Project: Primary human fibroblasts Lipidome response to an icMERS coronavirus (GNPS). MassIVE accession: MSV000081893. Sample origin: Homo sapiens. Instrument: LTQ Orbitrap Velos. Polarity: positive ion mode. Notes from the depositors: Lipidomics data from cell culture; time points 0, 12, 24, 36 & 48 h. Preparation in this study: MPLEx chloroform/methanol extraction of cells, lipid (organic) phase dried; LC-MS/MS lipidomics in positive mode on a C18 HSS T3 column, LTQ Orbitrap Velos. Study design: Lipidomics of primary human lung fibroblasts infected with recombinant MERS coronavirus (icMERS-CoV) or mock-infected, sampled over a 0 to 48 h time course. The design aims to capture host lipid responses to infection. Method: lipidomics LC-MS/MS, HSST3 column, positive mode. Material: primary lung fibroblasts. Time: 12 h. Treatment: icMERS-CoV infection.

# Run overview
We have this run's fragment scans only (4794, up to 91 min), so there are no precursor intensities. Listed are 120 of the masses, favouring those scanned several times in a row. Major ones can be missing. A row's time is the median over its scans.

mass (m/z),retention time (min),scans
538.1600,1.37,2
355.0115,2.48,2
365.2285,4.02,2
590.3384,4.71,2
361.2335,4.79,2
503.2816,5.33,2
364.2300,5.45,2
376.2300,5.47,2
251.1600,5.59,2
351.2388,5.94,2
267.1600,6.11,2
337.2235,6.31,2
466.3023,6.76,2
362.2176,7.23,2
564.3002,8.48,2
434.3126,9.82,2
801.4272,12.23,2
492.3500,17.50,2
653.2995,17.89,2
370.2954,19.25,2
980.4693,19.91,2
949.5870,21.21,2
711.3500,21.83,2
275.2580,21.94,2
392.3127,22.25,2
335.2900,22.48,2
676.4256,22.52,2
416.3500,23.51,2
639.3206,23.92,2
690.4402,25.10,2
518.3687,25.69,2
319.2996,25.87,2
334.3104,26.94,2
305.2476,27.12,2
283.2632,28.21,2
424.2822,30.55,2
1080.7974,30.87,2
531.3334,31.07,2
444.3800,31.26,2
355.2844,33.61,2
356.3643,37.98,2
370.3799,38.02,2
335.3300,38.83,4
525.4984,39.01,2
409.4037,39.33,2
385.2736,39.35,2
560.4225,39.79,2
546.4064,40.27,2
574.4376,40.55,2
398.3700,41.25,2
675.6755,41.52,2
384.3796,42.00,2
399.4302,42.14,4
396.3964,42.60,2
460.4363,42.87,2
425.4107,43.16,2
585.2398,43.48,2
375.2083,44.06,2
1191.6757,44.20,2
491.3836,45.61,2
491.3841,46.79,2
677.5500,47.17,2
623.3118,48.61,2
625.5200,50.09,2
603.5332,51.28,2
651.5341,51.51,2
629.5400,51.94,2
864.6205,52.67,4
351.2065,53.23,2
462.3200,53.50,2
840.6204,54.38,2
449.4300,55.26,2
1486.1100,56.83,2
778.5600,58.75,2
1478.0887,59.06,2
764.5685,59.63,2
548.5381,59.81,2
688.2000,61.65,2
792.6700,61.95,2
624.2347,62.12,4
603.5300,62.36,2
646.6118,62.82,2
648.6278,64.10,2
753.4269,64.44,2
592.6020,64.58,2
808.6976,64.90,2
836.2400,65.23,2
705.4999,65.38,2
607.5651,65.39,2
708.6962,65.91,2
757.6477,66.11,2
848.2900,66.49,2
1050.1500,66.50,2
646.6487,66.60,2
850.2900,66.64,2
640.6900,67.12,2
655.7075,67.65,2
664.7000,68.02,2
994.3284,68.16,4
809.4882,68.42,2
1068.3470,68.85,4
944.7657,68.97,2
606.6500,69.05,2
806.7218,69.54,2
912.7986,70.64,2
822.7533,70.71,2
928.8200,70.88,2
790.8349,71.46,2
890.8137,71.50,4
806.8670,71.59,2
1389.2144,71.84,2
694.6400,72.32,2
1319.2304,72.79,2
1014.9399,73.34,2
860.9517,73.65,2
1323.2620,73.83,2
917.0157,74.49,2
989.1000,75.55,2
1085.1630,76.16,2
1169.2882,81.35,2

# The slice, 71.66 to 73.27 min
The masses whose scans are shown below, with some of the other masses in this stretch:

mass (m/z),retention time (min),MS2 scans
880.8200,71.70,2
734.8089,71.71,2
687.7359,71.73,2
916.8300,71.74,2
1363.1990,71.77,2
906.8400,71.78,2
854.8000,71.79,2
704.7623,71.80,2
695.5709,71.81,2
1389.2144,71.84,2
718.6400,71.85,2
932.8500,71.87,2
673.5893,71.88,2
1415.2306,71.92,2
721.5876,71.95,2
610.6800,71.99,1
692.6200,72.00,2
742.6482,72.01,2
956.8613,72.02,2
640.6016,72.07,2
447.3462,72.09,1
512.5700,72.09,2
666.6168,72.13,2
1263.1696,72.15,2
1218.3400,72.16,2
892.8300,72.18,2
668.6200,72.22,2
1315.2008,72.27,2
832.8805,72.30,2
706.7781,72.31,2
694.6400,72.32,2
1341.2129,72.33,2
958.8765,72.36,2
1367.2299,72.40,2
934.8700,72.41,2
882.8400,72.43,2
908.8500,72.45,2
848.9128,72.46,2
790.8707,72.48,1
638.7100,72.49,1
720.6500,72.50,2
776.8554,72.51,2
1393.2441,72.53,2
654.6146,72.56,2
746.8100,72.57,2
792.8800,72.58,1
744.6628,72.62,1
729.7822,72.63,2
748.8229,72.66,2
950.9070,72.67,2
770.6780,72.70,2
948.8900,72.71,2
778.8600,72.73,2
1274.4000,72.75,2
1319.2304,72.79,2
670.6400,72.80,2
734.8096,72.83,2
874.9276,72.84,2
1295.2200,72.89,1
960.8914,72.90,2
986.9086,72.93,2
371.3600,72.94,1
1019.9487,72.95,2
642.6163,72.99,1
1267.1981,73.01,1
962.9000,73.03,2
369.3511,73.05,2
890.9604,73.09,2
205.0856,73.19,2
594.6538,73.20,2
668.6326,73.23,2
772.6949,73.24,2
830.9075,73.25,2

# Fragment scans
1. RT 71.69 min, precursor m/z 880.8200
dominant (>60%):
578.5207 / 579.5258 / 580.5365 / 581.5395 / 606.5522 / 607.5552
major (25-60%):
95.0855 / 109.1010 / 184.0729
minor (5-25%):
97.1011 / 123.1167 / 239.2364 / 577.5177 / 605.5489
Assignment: By mass alone: 123.1167 C9H15+, 109.1010 C8H13+, 97.1011 C7H13+, 95.0855 C7H11+. No confident formula. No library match.

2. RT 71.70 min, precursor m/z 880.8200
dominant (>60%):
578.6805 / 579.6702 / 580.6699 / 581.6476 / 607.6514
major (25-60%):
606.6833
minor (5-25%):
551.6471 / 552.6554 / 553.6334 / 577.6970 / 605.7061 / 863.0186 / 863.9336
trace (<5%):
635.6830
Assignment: Best ion formula, uncertain: C55H108NO6+. What was isolated is the M+2 isotope of that ion.

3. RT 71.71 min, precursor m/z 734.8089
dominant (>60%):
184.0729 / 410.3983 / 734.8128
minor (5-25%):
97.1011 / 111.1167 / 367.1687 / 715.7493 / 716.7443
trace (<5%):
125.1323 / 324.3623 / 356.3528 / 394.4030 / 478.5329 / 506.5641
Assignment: By mass alone: 111.1167 C8H15+, 97.1011 C7H13+. No confident formula. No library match.

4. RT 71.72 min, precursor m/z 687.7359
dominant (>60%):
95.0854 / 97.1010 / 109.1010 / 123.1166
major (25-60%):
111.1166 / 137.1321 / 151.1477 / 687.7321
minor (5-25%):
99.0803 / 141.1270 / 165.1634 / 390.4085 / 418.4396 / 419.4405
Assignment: By mass alone: 165.1634 C12H21+, 151.1477 C11H19+, 137.1321 C10H17+, 123.1166 C9H15+, 111.1166 C8H15+, 109.1010 C8H13+, 97.1010 C7H13+, 95.0854 C7H11+. Ranked ion formulas (unconfirmed): C48H95O+, score 0.36. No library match.

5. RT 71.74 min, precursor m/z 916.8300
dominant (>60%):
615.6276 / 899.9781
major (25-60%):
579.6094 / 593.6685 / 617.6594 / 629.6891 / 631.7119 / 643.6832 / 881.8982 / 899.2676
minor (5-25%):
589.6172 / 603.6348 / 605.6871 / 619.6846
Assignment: Best ion formula, uncertain: C58H110NO6+.

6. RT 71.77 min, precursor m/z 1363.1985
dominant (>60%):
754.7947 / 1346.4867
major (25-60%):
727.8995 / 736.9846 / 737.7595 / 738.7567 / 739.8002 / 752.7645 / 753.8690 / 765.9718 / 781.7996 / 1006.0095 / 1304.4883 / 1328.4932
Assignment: The ion is C94H156NO4+. Another ion of the same compound would help confirm this. Much of the strong signal is not assigned to this ion.

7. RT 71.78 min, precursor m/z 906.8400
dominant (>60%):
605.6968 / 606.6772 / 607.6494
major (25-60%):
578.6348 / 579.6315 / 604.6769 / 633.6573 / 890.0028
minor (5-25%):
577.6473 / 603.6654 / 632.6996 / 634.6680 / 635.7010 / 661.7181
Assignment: Best ion formula, uncertain: C57H112NO6+. This scan alone may not settle the call.

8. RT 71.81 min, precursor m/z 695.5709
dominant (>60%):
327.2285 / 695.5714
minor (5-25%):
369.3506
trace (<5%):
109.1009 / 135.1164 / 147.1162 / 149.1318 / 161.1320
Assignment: Probably CE 20:4, C47H76O2, as [M+Na]+.
Annotated peaks:
  327.2285 C20H32NaO2+
  695.5714 C47H76NaO2+ (precursor)

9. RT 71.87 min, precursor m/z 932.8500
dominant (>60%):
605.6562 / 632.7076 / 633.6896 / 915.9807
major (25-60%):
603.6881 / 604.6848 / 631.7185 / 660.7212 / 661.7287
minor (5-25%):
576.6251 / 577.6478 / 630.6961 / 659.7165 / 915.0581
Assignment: Best ion formula, uncertain: C59H112NO6+. What was isolated is the M+2 isotope of that ion.

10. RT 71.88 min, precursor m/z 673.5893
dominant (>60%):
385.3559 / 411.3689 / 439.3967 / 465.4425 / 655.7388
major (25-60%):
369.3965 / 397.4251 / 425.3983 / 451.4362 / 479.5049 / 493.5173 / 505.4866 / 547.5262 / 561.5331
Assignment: Comes out with scan 8, and together they fit one molecule, C47H76O2, as [M+Na]+ there and [M+H]+ here. So this ion is probably C47H77O2+.

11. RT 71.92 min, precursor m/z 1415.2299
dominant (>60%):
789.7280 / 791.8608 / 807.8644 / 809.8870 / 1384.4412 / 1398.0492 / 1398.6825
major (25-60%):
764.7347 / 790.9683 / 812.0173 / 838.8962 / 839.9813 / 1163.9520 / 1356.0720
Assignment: Best ion formula, uncertain: C98H160NO4+. Another ion of the same compound would help confirm this. Much of the strong signal is not assigned to this ion.

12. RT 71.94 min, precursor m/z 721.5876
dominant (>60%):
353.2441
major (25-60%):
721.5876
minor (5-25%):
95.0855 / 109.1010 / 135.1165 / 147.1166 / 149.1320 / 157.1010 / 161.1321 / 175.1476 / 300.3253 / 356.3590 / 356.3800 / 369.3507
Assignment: Tentatively the lipid CE 22:5 (C49H78O2, [M+Na]+).
Annotated peaks:
  95.0855 C7H11+
  109.1010 C8H13+
  135.1165 C10H15+
  147.1166 C11H15+
  149.1320 C11H17+
  157.1010 C12H13+
  161.1321 C12H17+
  175.1476 C13H19+
  353.2441 C22H34NaO2+
  721.5876 C49H78NaO2+ (precursor)

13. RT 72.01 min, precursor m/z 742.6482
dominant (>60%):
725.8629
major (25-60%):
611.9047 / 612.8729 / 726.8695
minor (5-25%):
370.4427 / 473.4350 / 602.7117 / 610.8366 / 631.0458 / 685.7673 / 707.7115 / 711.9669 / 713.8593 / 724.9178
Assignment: Best ion formula, uncertain: C51H84NO2+.

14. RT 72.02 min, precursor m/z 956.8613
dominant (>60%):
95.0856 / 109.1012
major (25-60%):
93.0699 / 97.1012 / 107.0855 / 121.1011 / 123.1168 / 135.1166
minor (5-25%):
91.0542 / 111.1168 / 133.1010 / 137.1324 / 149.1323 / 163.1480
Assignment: Likely formula C61H110O6 ([M+NH4]+, ion C61H114NO6+). Class: Glycerolipids.
Annotated peaks:
  91.0542 C7H7+
  93.0699 C7H9+
  95.0856 C7H11+
  97.1012 C7H13+
  107.0855 C8H11+
  109.1012 C8H13+
  111.1168 C8H15+
  121.1011 C9H13+
  123.1168 C9H15+
  133.1010 C10H13+
  135.1166 C10H15+
  137.1324 C10H17+
  149.1323 C11H17+
  163.1480 C12H19+

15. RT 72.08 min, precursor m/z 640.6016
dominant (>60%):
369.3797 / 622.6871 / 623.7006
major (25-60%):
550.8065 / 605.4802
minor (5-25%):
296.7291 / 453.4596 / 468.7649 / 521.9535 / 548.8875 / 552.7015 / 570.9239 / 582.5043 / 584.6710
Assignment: Best ion formula, uncertain: C43H78NO2+. This scan alone may not settle the call.

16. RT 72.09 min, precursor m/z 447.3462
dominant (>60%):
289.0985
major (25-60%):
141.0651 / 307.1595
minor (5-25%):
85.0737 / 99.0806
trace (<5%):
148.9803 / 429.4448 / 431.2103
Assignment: Best ion formula, uncertain: C28H47O4+. Much of the strong signal is not assigned to this ion.

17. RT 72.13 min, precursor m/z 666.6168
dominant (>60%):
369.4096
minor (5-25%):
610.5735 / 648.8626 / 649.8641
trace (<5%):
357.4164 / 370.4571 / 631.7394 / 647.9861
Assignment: Probably CE 18:2, C45H76O2, as [M+NH4]+. This scan alone may not settle the call.
Annotated peaks:
  369.4096 C25H53O+

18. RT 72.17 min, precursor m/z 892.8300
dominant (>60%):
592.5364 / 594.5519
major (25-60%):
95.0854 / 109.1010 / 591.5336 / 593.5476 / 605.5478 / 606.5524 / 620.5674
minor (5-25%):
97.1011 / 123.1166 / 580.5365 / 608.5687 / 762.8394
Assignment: The ion is C56H110NO6+. Class: Glycerolipids.
Annotated peaks:
  95.0854 C7H11+
  97.1011 C7H13+
  109.1010 C8H13+
  123.1166 C9H15+
  591.5336 C38H71O4+
  593.5476 C38H73O4+
  605.5478 C39H73O4+
  762.8394 C52H108NO+ (loss of C4H2O5)

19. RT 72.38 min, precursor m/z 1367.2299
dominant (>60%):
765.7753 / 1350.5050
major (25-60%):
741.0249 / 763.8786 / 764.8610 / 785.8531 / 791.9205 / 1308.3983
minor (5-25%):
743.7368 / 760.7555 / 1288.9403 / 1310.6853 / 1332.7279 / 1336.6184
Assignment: Best ion formula, uncertain: C94H160NO4+. Another ion of the same compound would help confirm this. Much of the strong signal is not assigned to this ion.

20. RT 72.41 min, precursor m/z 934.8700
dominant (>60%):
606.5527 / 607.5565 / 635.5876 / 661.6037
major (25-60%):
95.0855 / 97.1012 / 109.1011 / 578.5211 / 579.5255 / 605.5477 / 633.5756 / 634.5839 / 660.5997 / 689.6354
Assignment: Best ion formula, uncertain: C59H114NO6+. What was isolated is the M+2 isotope of that ion.

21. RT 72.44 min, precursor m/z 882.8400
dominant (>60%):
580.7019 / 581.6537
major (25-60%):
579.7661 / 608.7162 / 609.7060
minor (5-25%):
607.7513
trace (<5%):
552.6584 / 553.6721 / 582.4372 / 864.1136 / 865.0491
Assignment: Best ion formula, uncertain: C55H110NO6+. What was isolated is the M+2 isotope of that ion.

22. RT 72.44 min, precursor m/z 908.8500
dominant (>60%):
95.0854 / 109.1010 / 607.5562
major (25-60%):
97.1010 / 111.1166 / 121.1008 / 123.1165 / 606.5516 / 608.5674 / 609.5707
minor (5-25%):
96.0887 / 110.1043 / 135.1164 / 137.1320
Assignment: By mass alone: 137.1320 C10H17+, 135.1164 C10H15+, 123.1165 C9H15+, 121.1008 C9H13+, 111.1166 C8H15+, 109.1010 C8H13+, 97.1010 C7H13+, 95.0854 C7H11+. No confident formula. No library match.

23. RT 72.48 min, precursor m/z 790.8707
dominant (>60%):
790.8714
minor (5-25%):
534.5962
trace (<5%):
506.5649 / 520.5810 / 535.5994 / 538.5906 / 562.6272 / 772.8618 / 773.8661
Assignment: [M+H]+ of C54H111NO; a weak lead is N,N-dioctadecyloctadecan-1-amine oxide, CCCCCCCCCCCCCCCCCC[N+]([O-])(CCCCCCCCCCCCCCCCCC)CCCCCCCCCCCCCCCCCC or something close to it.
Annotated peaks:
  506.5649 C35H72N+
  520.5810 C36H74N+
  534.5962 C37H76N+
  538.5906 C36H76NO+
  562.6272 C39H80N+
  772.8618 C54H110N+ (loss of H2O)
  790.8714 C54H112NO+ (precursor)

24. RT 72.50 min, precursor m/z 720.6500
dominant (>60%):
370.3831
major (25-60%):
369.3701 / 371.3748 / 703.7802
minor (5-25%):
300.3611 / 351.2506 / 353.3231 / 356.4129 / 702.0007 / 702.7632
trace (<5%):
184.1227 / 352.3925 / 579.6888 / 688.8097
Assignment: Best ion formula, uncertain: C45H86NO5+. This scan alone may not settle the call.

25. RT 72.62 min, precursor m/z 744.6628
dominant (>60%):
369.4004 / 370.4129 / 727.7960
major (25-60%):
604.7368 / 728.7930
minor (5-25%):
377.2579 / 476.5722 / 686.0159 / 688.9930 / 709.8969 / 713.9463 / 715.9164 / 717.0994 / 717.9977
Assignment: Best ion formula, uncertain: C51H86NO2+. This scan alone may not settle the call.

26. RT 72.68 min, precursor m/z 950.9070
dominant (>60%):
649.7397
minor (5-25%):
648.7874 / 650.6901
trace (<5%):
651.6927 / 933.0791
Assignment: Best ion formula, uncertain: C60H120NO6+. This scan alone may not settle the call.

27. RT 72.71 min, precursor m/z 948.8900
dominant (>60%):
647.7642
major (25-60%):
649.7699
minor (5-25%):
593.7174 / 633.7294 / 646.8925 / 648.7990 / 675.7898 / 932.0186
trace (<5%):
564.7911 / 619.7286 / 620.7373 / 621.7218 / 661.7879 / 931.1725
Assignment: The ion is C60H118NO6+. This scan alone may not settle the call.

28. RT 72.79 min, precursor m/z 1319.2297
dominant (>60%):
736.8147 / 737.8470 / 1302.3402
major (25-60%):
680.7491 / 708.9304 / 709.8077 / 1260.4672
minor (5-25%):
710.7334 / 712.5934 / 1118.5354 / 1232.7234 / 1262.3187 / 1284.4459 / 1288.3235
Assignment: Best ion formula, uncertain: C90H160NO4+. Another ion of the same compound would help confirm this. Much of the strong signal is not assigned to this ion.

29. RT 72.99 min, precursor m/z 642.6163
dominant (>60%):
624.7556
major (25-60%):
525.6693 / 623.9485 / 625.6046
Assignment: Best ion formula, uncertain: C43H80NO2+.

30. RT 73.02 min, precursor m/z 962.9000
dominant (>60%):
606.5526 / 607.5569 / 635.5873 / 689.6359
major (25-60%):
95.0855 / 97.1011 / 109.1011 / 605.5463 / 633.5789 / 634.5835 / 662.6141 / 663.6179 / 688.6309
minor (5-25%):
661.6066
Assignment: Best ion formula, uncertain: C61H118NO6+. Class: Glycerolipids. What was isolated is the M+2 isotope of that ion.

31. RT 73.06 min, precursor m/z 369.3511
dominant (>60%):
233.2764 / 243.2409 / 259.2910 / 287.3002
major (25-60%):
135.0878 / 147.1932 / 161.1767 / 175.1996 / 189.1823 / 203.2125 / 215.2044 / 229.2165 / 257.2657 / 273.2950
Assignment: The ion is C27H45+. This scan alone may not settle the call. Much of the strong signal is not assigned to this ion.

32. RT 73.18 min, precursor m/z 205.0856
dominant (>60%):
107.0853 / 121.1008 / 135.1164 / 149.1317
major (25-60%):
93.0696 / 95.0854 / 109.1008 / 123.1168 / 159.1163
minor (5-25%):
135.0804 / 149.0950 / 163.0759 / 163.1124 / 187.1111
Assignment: The ion is C12H13O3+.

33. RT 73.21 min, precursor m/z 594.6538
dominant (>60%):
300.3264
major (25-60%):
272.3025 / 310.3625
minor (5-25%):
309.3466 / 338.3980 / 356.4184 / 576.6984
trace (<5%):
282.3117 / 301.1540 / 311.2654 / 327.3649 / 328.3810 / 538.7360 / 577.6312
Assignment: Best ion formula, uncertain: C40H84NO+.

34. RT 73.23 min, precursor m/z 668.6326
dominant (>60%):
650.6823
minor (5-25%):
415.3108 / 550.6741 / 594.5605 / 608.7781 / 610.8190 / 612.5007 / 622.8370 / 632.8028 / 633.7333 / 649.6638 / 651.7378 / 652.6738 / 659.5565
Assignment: Best ion formula, uncertain: C45H82NO2+. This scan alone may not settle the call.

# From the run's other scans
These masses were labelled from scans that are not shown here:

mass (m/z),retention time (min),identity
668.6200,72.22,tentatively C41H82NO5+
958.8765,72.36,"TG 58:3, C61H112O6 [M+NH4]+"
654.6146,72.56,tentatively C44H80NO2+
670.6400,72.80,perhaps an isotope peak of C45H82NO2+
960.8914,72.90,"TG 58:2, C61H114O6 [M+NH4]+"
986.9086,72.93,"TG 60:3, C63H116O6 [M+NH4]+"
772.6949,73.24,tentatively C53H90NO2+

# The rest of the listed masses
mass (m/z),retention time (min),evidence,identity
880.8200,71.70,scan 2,perhaps an isotope peak of C55H108NO6+
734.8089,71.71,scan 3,unknown
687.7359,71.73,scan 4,unknown
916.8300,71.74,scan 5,tentatively C58H110NO6+
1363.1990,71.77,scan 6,probably C94H156NO4+ (the spectrum may be mixed)
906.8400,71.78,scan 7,tentatively C57H112NO6+
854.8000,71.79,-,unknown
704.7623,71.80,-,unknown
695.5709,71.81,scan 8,"likely CE 20:4, C47H76O2 [M+Na]+"
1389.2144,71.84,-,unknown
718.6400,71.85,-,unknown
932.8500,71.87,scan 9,perhaps an isotope peak of C59H112NO6+
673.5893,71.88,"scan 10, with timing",probably [M+H]+ of the molecule that gives 695.5709 (likely CE 20:4)
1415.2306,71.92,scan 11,tentatively C98H160NO4+ (the spectrum may be mixed)
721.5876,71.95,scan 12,"tentatively CE 22:5, C49H78O2 [M+Na]+"
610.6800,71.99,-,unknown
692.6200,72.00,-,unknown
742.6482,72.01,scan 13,tentatively C51H84NO2+
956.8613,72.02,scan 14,probably C61H110O6 [M+NH4]+
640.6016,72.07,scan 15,tentatively C43H78NO2+
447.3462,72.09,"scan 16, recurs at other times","tentatively C28H47O4+ (the spectrum may be mixed) (perhaps background, or a peak's tail)"
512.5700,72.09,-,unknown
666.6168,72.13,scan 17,"likely CE 18:2, C45H76O2 [M+NH4]+"
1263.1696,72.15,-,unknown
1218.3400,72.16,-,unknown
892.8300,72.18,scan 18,C56H110NO6+
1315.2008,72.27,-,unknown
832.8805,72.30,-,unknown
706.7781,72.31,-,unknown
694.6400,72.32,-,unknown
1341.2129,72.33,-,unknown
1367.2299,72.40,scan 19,tentatively C94H160NO4+ (the spectrum may be mixed)
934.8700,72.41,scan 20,perhaps an isotope peak of C59H114NO6+
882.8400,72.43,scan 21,perhaps an isotope peak of C55H110NO6+
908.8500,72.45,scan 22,unknown
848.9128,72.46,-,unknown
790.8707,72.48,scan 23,"tentatively N,N-dioctadecyloctadecan-1-amine oxide or an isomer, C54H111NO [M+H]+, usually a lab contaminant"
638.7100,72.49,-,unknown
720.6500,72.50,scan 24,tentatively C45H86NO5+
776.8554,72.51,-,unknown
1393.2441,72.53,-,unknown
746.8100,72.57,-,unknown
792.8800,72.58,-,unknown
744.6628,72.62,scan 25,tentatively C51H86NO2+
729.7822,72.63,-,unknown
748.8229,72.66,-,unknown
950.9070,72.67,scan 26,tentatively C60H120NO6+
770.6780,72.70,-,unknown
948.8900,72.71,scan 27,probably C60H118NO6+
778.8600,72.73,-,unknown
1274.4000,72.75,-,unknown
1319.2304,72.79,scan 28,tentatively C90H160NO4+ (the spectrum may be mixed)
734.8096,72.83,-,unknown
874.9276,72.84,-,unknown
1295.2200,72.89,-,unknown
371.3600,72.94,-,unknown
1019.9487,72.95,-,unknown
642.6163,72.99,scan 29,tentatively C43H80NO2+
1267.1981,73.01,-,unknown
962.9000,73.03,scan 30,perhaps an isotope peak of C61H118NO6+
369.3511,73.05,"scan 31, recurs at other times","probably C27H45+ (the spectrum may be mixed) (perhaps background, or a peak's tail)"
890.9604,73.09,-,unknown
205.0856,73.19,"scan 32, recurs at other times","probably C12H13O3+ (perhaps background, or a peak's tail)"
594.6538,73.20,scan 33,tentatively C40H84NO+
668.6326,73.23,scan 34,tentatively C45H82NO2+
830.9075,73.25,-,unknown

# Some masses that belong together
- At 71.81 min, 2 masses probably come from one molecule, likely CE 20:4 (C47H76O2): 695.5709 [M+Na]+ and 673.5893 [M+H]+.